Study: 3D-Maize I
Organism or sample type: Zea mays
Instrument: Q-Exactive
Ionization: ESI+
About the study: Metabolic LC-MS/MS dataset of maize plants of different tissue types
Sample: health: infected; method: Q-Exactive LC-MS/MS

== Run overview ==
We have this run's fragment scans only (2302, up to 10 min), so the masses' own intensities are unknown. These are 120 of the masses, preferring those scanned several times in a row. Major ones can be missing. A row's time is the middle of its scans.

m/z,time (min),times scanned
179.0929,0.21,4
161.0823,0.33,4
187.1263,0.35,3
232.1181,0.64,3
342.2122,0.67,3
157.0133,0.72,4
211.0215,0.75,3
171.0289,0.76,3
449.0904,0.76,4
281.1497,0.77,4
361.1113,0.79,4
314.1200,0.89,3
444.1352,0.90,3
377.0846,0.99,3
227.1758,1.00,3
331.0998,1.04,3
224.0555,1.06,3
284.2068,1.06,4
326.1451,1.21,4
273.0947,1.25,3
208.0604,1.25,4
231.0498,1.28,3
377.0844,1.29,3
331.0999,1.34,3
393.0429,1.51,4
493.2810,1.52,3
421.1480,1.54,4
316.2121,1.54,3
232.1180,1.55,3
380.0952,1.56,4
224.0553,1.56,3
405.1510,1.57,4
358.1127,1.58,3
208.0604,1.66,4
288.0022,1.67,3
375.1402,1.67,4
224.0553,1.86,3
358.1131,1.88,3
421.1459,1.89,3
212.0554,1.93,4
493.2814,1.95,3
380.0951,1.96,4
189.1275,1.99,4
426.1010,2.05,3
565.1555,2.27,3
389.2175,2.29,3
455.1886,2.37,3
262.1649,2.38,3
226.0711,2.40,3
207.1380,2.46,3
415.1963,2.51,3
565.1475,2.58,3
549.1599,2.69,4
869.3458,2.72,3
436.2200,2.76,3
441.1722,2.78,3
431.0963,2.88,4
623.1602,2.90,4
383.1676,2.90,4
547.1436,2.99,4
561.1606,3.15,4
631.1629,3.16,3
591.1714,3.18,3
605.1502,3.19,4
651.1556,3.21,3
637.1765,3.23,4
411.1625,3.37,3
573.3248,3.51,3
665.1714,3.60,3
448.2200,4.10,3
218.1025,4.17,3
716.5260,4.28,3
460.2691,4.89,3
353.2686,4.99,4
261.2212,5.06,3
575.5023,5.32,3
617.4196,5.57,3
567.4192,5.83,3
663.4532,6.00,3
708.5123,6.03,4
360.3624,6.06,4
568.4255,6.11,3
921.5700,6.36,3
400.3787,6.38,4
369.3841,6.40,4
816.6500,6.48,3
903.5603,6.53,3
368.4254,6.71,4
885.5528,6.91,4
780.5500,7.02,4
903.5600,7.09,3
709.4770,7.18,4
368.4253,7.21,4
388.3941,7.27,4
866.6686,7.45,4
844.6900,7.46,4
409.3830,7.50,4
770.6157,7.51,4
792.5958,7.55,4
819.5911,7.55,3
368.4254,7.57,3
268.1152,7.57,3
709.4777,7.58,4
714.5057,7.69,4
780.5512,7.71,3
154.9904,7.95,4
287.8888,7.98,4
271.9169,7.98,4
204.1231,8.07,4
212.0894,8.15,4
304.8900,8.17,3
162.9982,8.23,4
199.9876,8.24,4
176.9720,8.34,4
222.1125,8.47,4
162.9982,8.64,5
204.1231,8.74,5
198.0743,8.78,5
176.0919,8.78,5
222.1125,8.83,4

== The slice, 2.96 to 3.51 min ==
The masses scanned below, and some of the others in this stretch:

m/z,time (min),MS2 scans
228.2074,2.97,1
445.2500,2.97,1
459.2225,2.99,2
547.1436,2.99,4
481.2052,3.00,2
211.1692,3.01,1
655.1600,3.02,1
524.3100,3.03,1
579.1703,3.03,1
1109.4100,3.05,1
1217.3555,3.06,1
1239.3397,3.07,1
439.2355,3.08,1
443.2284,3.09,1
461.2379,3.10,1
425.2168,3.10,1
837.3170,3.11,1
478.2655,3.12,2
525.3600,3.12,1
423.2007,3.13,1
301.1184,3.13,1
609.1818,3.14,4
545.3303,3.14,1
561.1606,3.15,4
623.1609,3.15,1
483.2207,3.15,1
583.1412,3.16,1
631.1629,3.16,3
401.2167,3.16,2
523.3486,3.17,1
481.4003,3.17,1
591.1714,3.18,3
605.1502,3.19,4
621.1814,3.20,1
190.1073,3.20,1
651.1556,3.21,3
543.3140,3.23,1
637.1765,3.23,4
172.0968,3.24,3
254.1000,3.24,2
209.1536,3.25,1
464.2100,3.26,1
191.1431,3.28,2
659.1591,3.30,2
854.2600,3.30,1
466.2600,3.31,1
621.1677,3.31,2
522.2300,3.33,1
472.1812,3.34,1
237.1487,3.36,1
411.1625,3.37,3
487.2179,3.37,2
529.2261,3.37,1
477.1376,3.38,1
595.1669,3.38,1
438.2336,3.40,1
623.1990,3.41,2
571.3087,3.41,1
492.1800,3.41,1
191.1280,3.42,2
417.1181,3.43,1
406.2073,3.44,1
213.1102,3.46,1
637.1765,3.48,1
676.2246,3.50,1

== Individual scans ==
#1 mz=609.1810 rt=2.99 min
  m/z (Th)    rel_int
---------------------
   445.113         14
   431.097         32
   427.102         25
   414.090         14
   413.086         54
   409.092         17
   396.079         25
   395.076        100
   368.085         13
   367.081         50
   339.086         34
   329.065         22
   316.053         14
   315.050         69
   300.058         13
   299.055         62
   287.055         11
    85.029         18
Composition C28H33O15+; not identified further. Likely class: Flavonoids.
Assigned peaks:
  445.113 = C22H21O10+
  431.097 = C21H19O10+
  427.102 = C22H19O9+
  413.086 = C21H17O9+
  367.081 = C20H15O7+
  339.086 = C19H15O6+
  329.065 = C17H13O7+
  315.050 = C16H11O7+
  299.055 = C16H11O6+
  287.055 = C15H11O6+
  85.029 = C4H5O2+

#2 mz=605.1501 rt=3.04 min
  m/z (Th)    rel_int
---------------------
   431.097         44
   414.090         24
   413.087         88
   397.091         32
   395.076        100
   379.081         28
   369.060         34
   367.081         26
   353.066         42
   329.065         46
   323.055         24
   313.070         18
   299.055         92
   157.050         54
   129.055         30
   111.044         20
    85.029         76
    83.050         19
C28H29O15+; most likely C28H28O15 as [M+H]+. No structure assigned. Likely class: Flavonoids.
Assigned peaks:
  431.097 = C21H19O10+
  413.087 = C21H17O9+
  397.091 = C21H17O8+
  395.076 = C21H15O8+
  379.081 = C21H15O7+
  369.060 = C19H13O8+
  367.081 = C20H15O7+
  353.066 = C19H13O7+
  329.065 = C17H13O7+
  323.055 = C18H11O6+
  313.070 = C17H13O6+
  299.055 = C16H11O6+
  157.050 = C7H9O4+
  129.055 = C6H9O3+
  111.044 = C6H7O2+
  85.029 = C4H5O2+
  83.050 = C5H7O+

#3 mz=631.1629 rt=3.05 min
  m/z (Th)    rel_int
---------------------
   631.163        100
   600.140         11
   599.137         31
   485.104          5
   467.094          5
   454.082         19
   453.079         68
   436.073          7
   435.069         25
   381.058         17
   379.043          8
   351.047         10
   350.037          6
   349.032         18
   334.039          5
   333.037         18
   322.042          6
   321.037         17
Tentatively COc1cc2oc(-c3ccc(O)c(O)c3)cc(=O)c2c(O)c1C1OC(CO)C(O)C(O)C1OC1OC(C)C(O)C(O)C1O or a related isomer (C28H32O15, [M+Na]+).
Assigned peaks:
  631.163 = C28H32NaO15+ precursor
  599.137 = C27H28NaO14+ (loss of CH4O)
  453.079 = C21H18NaO10+
  435.069 = C21H16NaO9+
  381.058 = C18H14NaO8+
  379.043 = C18H12NaO8+
  351.047 = C17H12NaO7+
  349.032 = C17H10NaO7+
  333.037 = C17H10NaO6+
  321.037 = C16H10NaO6+

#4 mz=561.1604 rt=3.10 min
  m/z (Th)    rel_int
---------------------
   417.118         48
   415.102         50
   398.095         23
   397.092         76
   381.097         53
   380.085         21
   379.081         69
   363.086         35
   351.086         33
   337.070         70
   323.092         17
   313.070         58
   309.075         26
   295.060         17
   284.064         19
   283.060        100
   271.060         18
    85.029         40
[M+H]+ of C27H28O13: cassiaoccidentalin A, CC1OC(c2c(O)cc3oc(-c4ccc(O)cc4)cc(=O)c3c2O)C(OC2OC(C)C(O)C(O)C2O)C(=O)C1O, or an isomer much like it. Likely class: Flavonoids.
Candidates for C27H28O13 [M+H]+, with the chance of each:
  0.17 cassiaoccidentalin A, CC1OC(c2c(O)cc3oc(-c4ccc(O)cc4)cc(=O)c3c2O)C(OC2OC(C)C(O)C(O)C2O)C(=O)C1O
  0.04 CC1OC(c2c(O)cc(O)c3c(=O)cc(-c4ccc(O)cc4)oc23)C(OC2OC(C)C(O)C(O)C2O)C(=O)C1O
  0.79 other
Assigned peaks:
  417.118 = C21H21O9+
  415.102 = C21H19O9+
  397.092 = C21H17O8+
  381.097 = C21H17O7+
  379.081 = C21H15O7+
  363.086 = C21H15O6+
  351.086 = C20H15O6+
  337.070 = C19H13O6+
  323.092 = C19H15O5+
  313.070 = C17H13O6+
  309.075 = C18H13O5+
  295.060 = C17H11O5+
  283.060 = C16H11O5+
  271.060 = C15H11O5+
  85.029 = C4H5O2+

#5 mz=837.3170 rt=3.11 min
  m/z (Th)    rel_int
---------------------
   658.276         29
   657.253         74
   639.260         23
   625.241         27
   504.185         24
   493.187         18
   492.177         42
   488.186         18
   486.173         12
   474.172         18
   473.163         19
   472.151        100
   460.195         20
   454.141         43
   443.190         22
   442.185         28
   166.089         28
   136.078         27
C41H49N4O15+; most likely C41H48N4O15 as [M+H]+. No structure assigned.
Assigned peaks:
  658.276 = C36H40N3O9+
  625.241 = C32H37N2O11+
  492.177 = C26H26N3O7+
  486.173 = C20H28N3O11+
  472.151 = C26H22N3O6+
  454.141 = C26H20N3O5+

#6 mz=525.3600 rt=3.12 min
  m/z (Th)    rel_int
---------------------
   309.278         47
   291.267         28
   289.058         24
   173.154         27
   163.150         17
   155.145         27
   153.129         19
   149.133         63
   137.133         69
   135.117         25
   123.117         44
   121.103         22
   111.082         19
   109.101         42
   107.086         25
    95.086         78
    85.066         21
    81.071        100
Best ion formula, uncertain: C26H53O10+.
Assigned peaks:
  173.154 = C10H21O2+
  149.133 = C11H17+
  137.133 = C10H17+
  135.117 = C10H15+
  123.117 = C9H15+
  109.101 = C8H13+
  107.086 = C8H11+
  95.086 = C7H11+
  81.071 = C6H9+

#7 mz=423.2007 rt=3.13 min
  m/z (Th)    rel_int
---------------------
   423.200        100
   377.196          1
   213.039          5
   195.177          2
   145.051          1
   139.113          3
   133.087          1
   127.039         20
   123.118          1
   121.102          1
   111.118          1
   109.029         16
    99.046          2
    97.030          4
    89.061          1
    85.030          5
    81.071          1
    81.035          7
C20H32NaO8+; most likely C20H32O8 as [M+Na]+. No structure assigned. This ion alone may not settle the call.
Assigned peaks:
  423.200 = C20H32NaO8+ precursor
  213.039 = C9H9O6+
  145.051 = C6H9O4+
  127.039 = C6H7O3+
  123.118 = C9H15+
  111.118 = C8H15+
  109.029 = C6H5O2+
  81.071 = C6H9+

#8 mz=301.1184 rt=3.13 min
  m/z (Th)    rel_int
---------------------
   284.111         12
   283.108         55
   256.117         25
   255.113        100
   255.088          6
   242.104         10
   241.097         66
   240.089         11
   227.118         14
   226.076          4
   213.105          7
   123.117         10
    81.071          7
C16H17N2O4+; most likely C16H16N2O4 as [M+H]+. No structure assigned.
Candidates for C16H16N2O4 [M+H]+, with the chance of each:
  0.15 C=CC1=C(C)C(=CC2=NC(=O)C(CCC(=O)O)=C2C)NC1=O
  0.85 other
Assigned peaks:
  283.108 = C16H15N2O3+ (loss of H2O)
  255.113 = C15H15N2O2+ (loss of CH2O2)
  241.097 = C14H13N2O2+ (loss of C2H4O2)
  240.089 = C14H12N2O2+•
  227.118 = C14H15N2O+ (loss of C2H2O3)

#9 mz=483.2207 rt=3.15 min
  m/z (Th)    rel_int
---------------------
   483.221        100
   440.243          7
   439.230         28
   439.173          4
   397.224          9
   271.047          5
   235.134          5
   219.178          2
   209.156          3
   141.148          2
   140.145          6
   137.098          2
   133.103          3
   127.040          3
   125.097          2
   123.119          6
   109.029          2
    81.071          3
Best ion formula, uncertain: C22H36NaO10+.
Assigned peaks:
  483.221 = C22H36NaO10+ precursor
  439.230 = C21H36NaO8+ (loss of CO2)
  397.224 = C21H33O7+ (loss of CH3NaO3)
  235.134 = C14H19O3+
  127.040 = C6H7O3+
  109.029 = C6H5O2+
  81.071 = C6H9+

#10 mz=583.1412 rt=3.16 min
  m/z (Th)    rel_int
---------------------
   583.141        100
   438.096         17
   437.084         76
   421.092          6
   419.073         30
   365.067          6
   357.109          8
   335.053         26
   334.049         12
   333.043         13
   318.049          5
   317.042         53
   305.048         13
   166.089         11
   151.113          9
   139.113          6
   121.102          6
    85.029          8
Appears at about the same time as scan 4, and the two masses fit one molecule, C27H28O13, as [M+H]+ there and [M+Na]+ here. That would make the ion C27H28NaO13+.
Candidates for C27H28O13 [M+Na]+, with the chance of each:
  0.28 Apimaysin, CC1OC(c2c(O)cc3oc(-c4ccc(O)cc4)cc(=O)c3c2O)C(OC2OC(C)C(O)C(O)C2O)C(O)C1=O
  0.06 CC1OC(c2c(O)cc(O)c3c(=O)cc(-c4ccc(O)cc4)oc23)C(OC2OC(C)C(O)C(O)C2O)C(O)C1=O (in silico)
  0.66 other
Assigned peaks:
  583.141 = C27H28NaO13+ precursor
  438.096 = C23H18O9+•
  437.084 = C21H18NaO9+
  419.073 = C21H16NaO8+
  365.067 = C20H13O7+
  357.109 = C21H18NaO4+
  335.053 = C17H12NaO6+
  334.049 = C19H10O6+•
  333.043 = C10H14NaO11+
  317.042 = C17H10NaO5+
  305.048 = C9H14NaO10+
  121.102 = C9H13+
  85.029 = C4H5O2+

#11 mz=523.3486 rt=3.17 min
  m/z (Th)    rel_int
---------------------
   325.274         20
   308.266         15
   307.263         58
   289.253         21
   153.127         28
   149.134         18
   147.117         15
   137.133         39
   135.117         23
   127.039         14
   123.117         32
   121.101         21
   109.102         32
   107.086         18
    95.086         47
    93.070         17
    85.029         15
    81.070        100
Small ions: 147.117 C11H15+, 137.133 C10H17+, 135.117 C10H15+, 127.039 C6H7O3+, 123.117 C9H15+, 121.101 C9H13+, 109.102 C8H13+, 107.086 C8H11+, 95.086 C7H11+, 93.070 C7H9+, 85.029 C4H5O2+, 81.070 C6H9+. Candidate ion formulas, none certain: C27H47N4O6+ 0.09.

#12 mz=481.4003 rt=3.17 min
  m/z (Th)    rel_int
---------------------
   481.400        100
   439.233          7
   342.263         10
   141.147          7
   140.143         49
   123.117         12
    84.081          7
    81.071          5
C28H53N2O4+; most likely C28H52N2O4 as [M+H]+. No structure assigned. Likely class: Fatty Acyls. This scan alone may not settle the call.
Candidates for C28H52N2O4 [M+H]+, with the chance of each:
  0.20 Bis(2,2,6,6-tetramethyl-4-piperidyl)sebacate, CC1(C)CC(OC(=O)CCCCCCCCC(=O)OC2CC(C)(C)NC(C)(C)C2)CC(C)(C)N1
  0.04 bis(2,2,6,6-tetramethylpiperidin-3-yl) decanedioate, CC1(C)CCC(OC(=O)CCCCCCCCC(=O)OC2CCC(C)(C)NC2(C)C)C(C)(C)N1
  0.76 other
Assigned peaks:
  481.400 = C28H53N2O4+ precursor
  342.263 = C19H36NO4+
  140.143 = C9H18N+
  123.117 = C9H15+
  84.081 = C5H10N+

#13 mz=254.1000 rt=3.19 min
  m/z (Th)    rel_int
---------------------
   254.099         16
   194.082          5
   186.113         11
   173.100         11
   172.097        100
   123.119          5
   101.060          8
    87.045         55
Tentatively 2-[acetyl(2-acetyloxyethyl)amino]ethyl acetate, CC(=O)OCCN(CCOC(C)=O)C(C)=O (C10H17NO5, [M+Na]+). Likely class: Carboxylic acids and derivatives.
Candidates for C10H17NO5 [M+Na]+, with the chance of each:
  0.64 2-[acetyl(2-acetyloxyethyl)amino]ethyl acetate, CC(=O)OCCN(CCOC(C)=O)C(C)=O
  0.36 other
Assigned peaks:
  254.099 = C10H17NNaO5+ precursor
  194.082 = C10H12NO3+
  186.113 = C9H16NO3+ (loss of CHNaO2)
  172.097 = C8H14NO3+ (loss of C2H3NaO2)
  101.060 = C5H9O2+
  87.045 = C4H7O2+

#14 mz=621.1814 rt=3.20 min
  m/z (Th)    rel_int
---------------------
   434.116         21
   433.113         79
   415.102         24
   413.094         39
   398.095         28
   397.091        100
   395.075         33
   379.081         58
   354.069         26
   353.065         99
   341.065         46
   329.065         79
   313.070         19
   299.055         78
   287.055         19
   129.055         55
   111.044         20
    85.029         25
Tentatively CC(=O)OC1C(OC2C(c3c(O)cc4oc(-c5ccc(O)cc5)cc(=O)c4c3O)OC(CO)C(O)C2O)OC(C)C(O)C1O or a related isomer (C29H32O15, [M+H]+).
Assigned peaks:
  433.113 = C21H21O10+
  415.102 = C21H19O9+
  413.094 = C14H21O14+
  397.091 = C21H17O8+
  379.081 = C21H15O7+
  353.065 = C19H13O7+
  341.065 = C18H13O7+
  329.065 = C17H13O7+
  313.070 = C17H13O6+
  299.055 = C16H11O6+
  287.055 = C15H11O6+
  129.055 = C6H9O3+
  111.044 = C6H7O2+
  85.029 = C4H5O2+

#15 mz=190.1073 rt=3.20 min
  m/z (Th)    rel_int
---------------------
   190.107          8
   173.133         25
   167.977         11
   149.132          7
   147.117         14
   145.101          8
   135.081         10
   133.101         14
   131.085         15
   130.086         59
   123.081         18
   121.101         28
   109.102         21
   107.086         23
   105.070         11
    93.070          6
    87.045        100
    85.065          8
Composition C8H16NO4+; not identified further.

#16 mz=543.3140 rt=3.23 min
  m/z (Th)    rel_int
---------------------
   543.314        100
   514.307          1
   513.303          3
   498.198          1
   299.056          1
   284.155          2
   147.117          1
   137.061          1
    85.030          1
C26H48NaO10+; most likely C26H48O10 as [M+Na]+. No structure assigned. This scan alone may not settle the call.
Assigned peaks:
  543.314 = C26H48NaO10+ precursor
  513.303 = C25H46NaO9+ (loss of CH2O)
  147.117 = C11H15+
  137.061 = C8H9O2+
  85.030 = C4H5O2+

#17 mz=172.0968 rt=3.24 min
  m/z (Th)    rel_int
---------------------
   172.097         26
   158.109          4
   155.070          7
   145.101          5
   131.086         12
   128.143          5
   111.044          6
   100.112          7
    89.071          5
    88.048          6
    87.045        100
Composition C8H14NO3+; not identified further.
Assigned peaks:
  172.097 = C8H14NO3+ precursor
  155.070 = C8H11O3+ (loss of NH3)
  111.044 = C6H7O2+ (loss of C2H7NO)
  100.112 = C6H14N+ (loss of C2O3)
  87.045 = C4H7O2+ (loss of C4H7NO)

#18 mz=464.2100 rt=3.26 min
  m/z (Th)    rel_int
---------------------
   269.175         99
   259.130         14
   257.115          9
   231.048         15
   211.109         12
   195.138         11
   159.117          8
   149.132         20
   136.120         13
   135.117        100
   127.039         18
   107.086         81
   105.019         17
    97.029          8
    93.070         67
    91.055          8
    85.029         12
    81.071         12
Small ions: 159.117 C12H15+, 149.132 C11H17+, 135.117 C10H15+, 107.086 C8H11+, 105.019 C3H5O4+, 97.029 C5H5O2+, 93.070 C7H9+, 91.055 C7H7+, 85.029 C4H5O2+, 81.071 C6H9+.

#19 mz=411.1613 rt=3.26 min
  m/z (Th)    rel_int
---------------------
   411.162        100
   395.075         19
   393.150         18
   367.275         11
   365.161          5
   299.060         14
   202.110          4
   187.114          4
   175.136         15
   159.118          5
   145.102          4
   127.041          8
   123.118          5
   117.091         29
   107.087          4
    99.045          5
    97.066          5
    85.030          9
Neutral losses: H2O to 393.150. Small ions: 117.091 C6H13O2+.

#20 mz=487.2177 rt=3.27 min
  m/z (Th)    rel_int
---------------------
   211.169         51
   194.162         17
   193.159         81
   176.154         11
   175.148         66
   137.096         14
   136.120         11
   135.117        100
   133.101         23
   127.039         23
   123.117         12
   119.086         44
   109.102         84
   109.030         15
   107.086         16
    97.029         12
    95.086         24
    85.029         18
Small ions: 137.096 C9H13O+, 135.117 C10H15+, 133.101 C10H13+, 127.039 C6H7O3+, 123.117 C9H15+, 119.086 C9H11+, 109.102 C8H13+, 107.086 C8H11+, 97.029 C5H5O2+, 95.086 C7H11+, 85.029 C4H5O2+.

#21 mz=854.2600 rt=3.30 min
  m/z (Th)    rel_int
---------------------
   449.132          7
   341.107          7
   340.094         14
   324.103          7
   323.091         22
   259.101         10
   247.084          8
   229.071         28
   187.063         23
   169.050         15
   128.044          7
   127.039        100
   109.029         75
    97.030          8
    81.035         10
Small ions: 127.039 C6H7O3+, 109.029 C6H5O2+.

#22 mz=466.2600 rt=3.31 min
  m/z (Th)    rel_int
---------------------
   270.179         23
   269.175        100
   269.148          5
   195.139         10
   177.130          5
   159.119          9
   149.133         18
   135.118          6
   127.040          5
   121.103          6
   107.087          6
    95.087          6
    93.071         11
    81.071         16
Small ions: 149.133 C11H17+, 93.071 C7H9+, 81.071 C6H9+.

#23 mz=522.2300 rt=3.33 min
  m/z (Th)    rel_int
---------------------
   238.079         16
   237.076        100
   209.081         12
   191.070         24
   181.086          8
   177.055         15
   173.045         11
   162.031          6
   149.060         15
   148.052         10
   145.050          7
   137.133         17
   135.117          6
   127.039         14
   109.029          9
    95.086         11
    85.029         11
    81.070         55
Small ions: 137.133 C10H17+, 135.117 C10H15+, 127.039 C6H7O3+, 109.029 C6H5O2+, 95.086 C7H11+, 85.029 C4H5O2+, 81.070 C6H9+.

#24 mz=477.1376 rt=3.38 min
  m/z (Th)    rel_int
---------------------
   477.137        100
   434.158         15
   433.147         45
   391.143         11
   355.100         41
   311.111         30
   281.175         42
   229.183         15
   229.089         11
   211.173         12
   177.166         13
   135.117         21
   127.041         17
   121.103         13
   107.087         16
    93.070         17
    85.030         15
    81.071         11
Composition C21H26NaO11+; not identified further. This scan alone may not settle the call.

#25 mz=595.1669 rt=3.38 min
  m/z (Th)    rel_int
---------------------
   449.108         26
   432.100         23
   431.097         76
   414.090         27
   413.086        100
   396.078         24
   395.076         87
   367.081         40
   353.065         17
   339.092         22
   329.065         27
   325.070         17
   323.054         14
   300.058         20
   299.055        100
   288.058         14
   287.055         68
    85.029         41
Composition C27H31O15+; not identified further.
Assigned peaks:
  449.108 = C21H21O11+
  431.097 = C21H19O10+
  413.086 = C21H17O9+
  367.081 = C20H15O7+
  353.065 = C19H13O7+
  339.092 = C12H19O11+
  329.065 = C17H13O7+
  325.070 = C18H13O6+
  323.054 = C18H11O6+
  299.055 = C16H11O6+
  287.055 = C15H11O6+
  85.029 = C4H5O2+

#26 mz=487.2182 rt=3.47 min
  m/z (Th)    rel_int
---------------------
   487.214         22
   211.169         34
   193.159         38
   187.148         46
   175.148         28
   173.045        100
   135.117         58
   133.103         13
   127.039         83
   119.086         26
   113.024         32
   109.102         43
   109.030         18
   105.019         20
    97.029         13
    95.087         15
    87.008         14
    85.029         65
C23H35O11+ fits the precursor's mass; [M+H]+ of C23H34O11. Structure not assigned.
Assigned peaks:
  487.214 = C23H35O11+ precursor
  211.169 = C13H23O2+
  193.159 = C13H21O+
  187.148 = C14H19+
  175.148 = C13H19+
  173.045 = C7H9O5+
  135.117 = C10H15+
  127.039 = C6H7O3+
  119.086 = C9H11+
  113.024 = C5H5O3+
  109.102 = C8H13+
  105.019 = C3H5O4+
  97.029 = C5H5O2+
  87.008 = C3H3O3+
  85.029 = C4H5O2+

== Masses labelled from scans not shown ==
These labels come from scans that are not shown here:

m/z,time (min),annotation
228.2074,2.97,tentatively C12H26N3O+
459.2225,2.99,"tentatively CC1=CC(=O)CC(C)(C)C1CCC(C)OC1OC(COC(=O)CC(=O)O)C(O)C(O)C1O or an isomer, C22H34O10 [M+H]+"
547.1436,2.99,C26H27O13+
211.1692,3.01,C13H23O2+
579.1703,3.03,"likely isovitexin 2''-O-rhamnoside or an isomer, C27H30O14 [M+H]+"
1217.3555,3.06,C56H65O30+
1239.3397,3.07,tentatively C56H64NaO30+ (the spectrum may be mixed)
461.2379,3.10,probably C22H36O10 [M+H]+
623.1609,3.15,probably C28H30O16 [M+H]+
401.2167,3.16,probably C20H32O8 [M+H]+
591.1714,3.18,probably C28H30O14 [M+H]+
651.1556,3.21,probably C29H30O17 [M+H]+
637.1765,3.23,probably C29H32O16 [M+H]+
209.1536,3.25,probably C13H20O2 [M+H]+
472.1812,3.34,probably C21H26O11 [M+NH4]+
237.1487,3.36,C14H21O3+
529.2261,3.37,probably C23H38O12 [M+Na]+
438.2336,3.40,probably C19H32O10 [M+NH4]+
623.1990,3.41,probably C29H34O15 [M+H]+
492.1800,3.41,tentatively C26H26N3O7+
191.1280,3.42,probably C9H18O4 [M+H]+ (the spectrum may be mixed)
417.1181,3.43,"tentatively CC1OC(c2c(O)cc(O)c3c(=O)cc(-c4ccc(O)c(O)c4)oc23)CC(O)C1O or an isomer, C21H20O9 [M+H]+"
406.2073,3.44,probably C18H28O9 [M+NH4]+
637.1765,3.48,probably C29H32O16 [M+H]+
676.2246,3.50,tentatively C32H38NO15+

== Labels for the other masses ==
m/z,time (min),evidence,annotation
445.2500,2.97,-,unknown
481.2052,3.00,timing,probably [M+Na]+ of the molecule that gives 459.2225 (C22H34O10)
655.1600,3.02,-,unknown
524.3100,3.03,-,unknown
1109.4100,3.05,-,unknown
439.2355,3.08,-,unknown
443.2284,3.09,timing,probably [M+H-H2O]+ of the molecule that gives 461.2379 (C22H36O10)
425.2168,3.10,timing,probably [M+H-2H2O]+ of the molecule that gives 461.2379 (C22H36O10)
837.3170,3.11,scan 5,probably C41H48N4O15 [M+H]+
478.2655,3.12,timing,probably [M+NH4]+ of the molecule that gives 461.2379 (C22H36O10)
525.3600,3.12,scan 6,tentatively C26H53O10+
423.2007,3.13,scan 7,probably C20H32O8 [M+Na]+
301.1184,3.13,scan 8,probably C16H16N2O4 [M+H]+
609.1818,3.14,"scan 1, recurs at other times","C28H33O15+ (perhaps background, or a peak's tail)"
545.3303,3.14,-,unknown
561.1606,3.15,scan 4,"cassiaoccidentalin A or an isomer, C27H28O13 [M+H]+"
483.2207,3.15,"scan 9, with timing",probably [M+Na]+ of the molecule that gives 461.2379 (C22H36O10)
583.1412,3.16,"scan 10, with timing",probably [M+Na]+ of the molecule that gives 561.1606 (cassiaoccidentalin A or an isomer)
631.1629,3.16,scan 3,"tentatively COc1cc2oc(-c3ccc(O)c(O)c3)cc(=O)c2c(O)c1C1OC(CO)C(O)C(O)C1OC1OC(C)C(O)C(O)C1O or an isomer, C28H32O15 [M+Na]+"
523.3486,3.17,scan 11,unknown
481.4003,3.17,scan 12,probably C28H52N2O4 [M+H]+
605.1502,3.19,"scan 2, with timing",probably [M+H-H2O]+ of the molecule that gives 623.1609 (C28H30O16)
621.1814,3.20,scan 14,"tentatively CC(=O)OC1C(OC2C(c3c(O)cc4oc(-c5ccc(O)cc5)cc(=O)c4c3O)OC(CO)C(O)C2O)OC(C)C(O)C1O or an isomer, C29H32O15 [M+H]+"
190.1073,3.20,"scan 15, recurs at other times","probably C8H16NO4+ (perhaps background, or a peak's tail)"
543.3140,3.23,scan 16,probably C26H48O10 [M+Na]+
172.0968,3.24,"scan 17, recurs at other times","C8H14NO3+ (perhaps background, or a peak's tail)"
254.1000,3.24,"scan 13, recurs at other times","tentatively 2-[acetyl(2-acetyloxyethyl)amino]ethyl acetate, C10H17NO5 [M+Na]+, usually a lab contaminant (perhaps background, or a peak's tail)"
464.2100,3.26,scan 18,unknown
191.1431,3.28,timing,probably [M+H-H2O]+ of the molecule that gives 209.1536 (C13H20O2)
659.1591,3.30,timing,probably [M+Na]+ of the molecule that gives 637.1765 (C29H32O16)
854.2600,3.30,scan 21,unknown
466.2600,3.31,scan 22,unknown
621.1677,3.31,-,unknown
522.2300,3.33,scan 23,unknown
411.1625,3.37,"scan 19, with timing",probably [M+Na]+ of the molecule that gives 406.2073 (C18H28O9)
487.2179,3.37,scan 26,probably C23H34O11 [M+H]+
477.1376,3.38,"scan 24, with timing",probably [M+Na]+ of the molecule that gives 472.1812 (C21H26O11)
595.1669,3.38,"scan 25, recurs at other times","C27H31O15+ (perhaps background, or a peak's tail)"
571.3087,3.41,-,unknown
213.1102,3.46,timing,probably [M+Na]+ of the molecule that gives 191.1280 (C9H18O4)

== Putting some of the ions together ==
- At 2.99 min, 2 masses probably come from one molecule, tentatively CC1=CC(=O)CC(C)(C)C1CCC(C)OC1OC(COC(=O)CC(=O)O)C(O)C(O)C1O or an isomer (C22H34O10): 459.2225 [M+H]+ and 481.2052 [M+Na]+.
- At 3.10 min, 5 masses probably come from one molecule, C22H36O10: 461.2379 [M+H]+, 483.2207 [M+Na]+, 478.2655 [M+NH4]+, 443.2284 [M+H-H2O]+ and 425.2168 [M+H-2H2O]+.
- At 3.15 min, 2 masses probably come from one molecule, cassiaoccidentalin A or an isomer (C27H28O13): 561.1606 [M+H]+ and 583.1412 [M+Na]+.
- At 3.15 min, 2 masses probably come from one molecule, C28H30O16: 623.1609 [M+H]+ and 605.1502 [M+H-H2O]+.
- At 3.23 min, 2 masses probably come from one molecule, C29H32O16: 637.1765 [M+H]+ and 659.1591 [M+Na]+.
- At 3.25 min, 2 masses probably come from one molecule, C13H20O2: 209.1536 [M+H]+ and 191.1431 [M+H-H2O]+.
- At 3.34 min, 2 masses probably come from one molecule, C21H26O11: 472.1812 [M+NH4]+ and 477.1376 [M+Na]+.
- At 3.42 min, 2 masses probably come from one molecule, C9H18O4: 191.1280 [M+H]+ and 213.1102 [M+Na]+.
- At 3.44 min, 2 masses probably come from one molecule, C18H28O9: 406.2073 [M+NH4]+ and 411.1625 [M+Na]+.